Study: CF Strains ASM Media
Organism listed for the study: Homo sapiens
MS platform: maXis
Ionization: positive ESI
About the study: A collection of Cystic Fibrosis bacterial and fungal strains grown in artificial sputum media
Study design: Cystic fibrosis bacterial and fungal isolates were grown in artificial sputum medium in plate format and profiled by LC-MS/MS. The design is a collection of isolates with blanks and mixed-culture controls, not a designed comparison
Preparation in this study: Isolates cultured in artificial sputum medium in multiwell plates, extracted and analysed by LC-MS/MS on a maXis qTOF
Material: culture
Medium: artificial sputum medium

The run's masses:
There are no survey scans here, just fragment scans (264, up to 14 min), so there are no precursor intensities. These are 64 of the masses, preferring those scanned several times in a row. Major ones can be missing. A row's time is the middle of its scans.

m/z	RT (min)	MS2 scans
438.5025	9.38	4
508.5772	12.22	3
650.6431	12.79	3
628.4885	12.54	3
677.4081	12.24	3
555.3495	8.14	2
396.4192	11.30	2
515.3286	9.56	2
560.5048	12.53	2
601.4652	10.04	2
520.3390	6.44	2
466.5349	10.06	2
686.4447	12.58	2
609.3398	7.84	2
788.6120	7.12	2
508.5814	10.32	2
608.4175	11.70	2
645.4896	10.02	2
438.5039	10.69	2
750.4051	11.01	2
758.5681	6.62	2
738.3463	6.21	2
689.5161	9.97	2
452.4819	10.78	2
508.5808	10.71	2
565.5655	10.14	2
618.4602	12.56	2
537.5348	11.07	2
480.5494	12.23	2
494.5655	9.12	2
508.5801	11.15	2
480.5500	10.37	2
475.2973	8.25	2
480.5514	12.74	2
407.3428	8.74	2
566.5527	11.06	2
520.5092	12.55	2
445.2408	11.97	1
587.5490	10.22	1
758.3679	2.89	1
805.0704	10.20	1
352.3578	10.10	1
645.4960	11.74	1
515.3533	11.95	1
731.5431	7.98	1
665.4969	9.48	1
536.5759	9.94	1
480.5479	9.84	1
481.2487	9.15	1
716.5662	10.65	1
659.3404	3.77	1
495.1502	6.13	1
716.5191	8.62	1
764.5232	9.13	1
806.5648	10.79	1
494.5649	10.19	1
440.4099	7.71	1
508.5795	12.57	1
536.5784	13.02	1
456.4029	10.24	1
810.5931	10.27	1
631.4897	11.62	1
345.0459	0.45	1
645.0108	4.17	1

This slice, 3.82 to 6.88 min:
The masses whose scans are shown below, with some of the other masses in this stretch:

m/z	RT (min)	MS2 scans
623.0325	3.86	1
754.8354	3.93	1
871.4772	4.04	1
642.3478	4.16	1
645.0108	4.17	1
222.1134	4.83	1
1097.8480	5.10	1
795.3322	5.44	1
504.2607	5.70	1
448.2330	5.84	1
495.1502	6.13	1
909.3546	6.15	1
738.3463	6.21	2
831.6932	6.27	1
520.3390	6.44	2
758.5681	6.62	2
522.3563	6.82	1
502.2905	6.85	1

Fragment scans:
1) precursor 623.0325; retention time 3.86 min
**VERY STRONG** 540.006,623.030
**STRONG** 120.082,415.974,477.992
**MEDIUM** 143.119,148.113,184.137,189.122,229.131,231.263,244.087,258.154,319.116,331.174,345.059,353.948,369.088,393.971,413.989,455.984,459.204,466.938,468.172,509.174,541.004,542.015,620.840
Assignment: Small ions: 120.082 C8H10N+. Commonly read as 120.082 (phenylalanine immonium), though other structures fit.

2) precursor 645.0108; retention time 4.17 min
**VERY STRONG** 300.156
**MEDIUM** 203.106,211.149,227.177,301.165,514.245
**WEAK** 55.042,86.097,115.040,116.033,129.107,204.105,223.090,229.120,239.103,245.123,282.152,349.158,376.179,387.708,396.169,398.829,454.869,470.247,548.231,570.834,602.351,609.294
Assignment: Small ions: 116.033 C4H6NO3+, 86.097 C5H12N+.

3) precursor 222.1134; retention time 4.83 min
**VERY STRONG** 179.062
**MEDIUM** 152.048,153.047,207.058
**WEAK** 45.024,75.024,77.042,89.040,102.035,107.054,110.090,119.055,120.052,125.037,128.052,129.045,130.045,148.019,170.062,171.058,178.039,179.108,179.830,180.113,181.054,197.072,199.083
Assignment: Best ion formula, uncertain: C12H16NO3+. This scan alone may not settle the call. Much of the strong signal is not assigned to this ion.

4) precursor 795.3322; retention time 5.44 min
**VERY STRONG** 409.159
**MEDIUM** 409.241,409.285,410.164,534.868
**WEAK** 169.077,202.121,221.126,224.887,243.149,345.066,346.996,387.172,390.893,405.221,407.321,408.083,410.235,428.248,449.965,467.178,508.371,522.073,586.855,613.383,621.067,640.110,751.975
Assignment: Best ion formula, uncertain: C44H52NaO12+. This ion alone may not settle the call.

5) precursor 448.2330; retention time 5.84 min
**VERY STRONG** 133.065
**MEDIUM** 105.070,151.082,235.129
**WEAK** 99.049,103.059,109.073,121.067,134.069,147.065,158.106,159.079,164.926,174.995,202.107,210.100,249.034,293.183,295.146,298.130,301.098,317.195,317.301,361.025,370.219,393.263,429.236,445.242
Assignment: Best ion formula, uncertain: C24H34NO7+. This ion alone may not settle the call.
Peak formulas, by exact mass: 317.195 = C16H29O6+; 298.130 = C14H20NO6+; 202.107 = C9H16NO4+; 159.079 = C11H11O+; 147.065 = C6H11O4+; 133.065 = C9H9O+; 105.070 = C8H9+

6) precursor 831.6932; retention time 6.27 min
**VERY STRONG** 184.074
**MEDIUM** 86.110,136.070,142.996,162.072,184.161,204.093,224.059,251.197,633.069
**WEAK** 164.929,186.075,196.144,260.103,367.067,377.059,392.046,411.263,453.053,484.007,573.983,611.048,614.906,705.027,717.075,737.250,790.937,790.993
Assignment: A weak lead: SM 42:0;O4, C47H97N2O8P, [M+H-H2O]+.
Peak formulas, by exact mass: 251.197 = C11H27N2O4+; 186.075 = C8H12NO4+; 184.074 = C5H15NO4P+

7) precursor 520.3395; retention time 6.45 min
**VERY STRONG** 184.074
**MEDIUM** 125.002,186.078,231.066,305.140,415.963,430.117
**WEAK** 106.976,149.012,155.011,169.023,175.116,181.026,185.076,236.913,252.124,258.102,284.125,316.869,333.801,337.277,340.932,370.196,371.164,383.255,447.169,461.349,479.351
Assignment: A weak lead: LPC 18:2, C26H50NO7P, [M+H]+.
Peak formulas, by exact mass: 284.125 = C10H23NO6P+; 252.124 = C13H18NO4+; 231.066 = C13H11O4+; 184.074 = C5H15NO4P+; 181.026 = C5H10O5P+; 155.011 = C3H8O5P+

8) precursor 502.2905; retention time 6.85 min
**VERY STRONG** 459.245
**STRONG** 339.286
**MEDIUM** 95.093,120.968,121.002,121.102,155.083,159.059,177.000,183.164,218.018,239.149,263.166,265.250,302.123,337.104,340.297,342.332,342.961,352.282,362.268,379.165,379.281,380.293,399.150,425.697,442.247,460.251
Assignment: C23H46NNaO7P+; most likely C23H46NO7P as [M+Na]+. No structure assigned. Class: Glycerophospholipids.
Peak formulas, by exact mass: 459.245 = C21H41NaO7P+; 380.293 = C19H43NO4P+; 379.281 = C21H40NaO4+; 339.286 = C19H40NaO3+; 265.250 = C16H34NaO+; 218.018 = C5H10NNaO5P+; 121.102 = C9H13+; 121.002 = CH7NaO3P+; 120.968 = C2H2O4P+

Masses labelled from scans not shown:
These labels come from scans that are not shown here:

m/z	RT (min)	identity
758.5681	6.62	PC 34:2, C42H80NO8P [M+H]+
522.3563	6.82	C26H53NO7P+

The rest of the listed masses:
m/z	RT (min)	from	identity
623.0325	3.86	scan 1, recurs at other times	not assigned (perhaps background, or a peak's tail)
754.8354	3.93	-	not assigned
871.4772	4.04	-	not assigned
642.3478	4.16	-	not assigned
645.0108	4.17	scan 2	not assigned
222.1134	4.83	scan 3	tentatively C12H16NO3+ (the spectrum may be mixed)
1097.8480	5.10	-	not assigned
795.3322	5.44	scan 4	tentatively C44H52NaO12+
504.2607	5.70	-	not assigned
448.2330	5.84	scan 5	tentatively C24H34NO7+
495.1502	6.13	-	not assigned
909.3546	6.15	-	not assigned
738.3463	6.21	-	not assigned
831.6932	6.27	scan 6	tentatively SM 42:0;O4, C47H97N2O8P [M+H-H2O]+
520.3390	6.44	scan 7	tentatively LPC 18:2, C26H50NO7P [M+H]+
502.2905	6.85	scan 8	probably C23H46NO7P [M+Na]+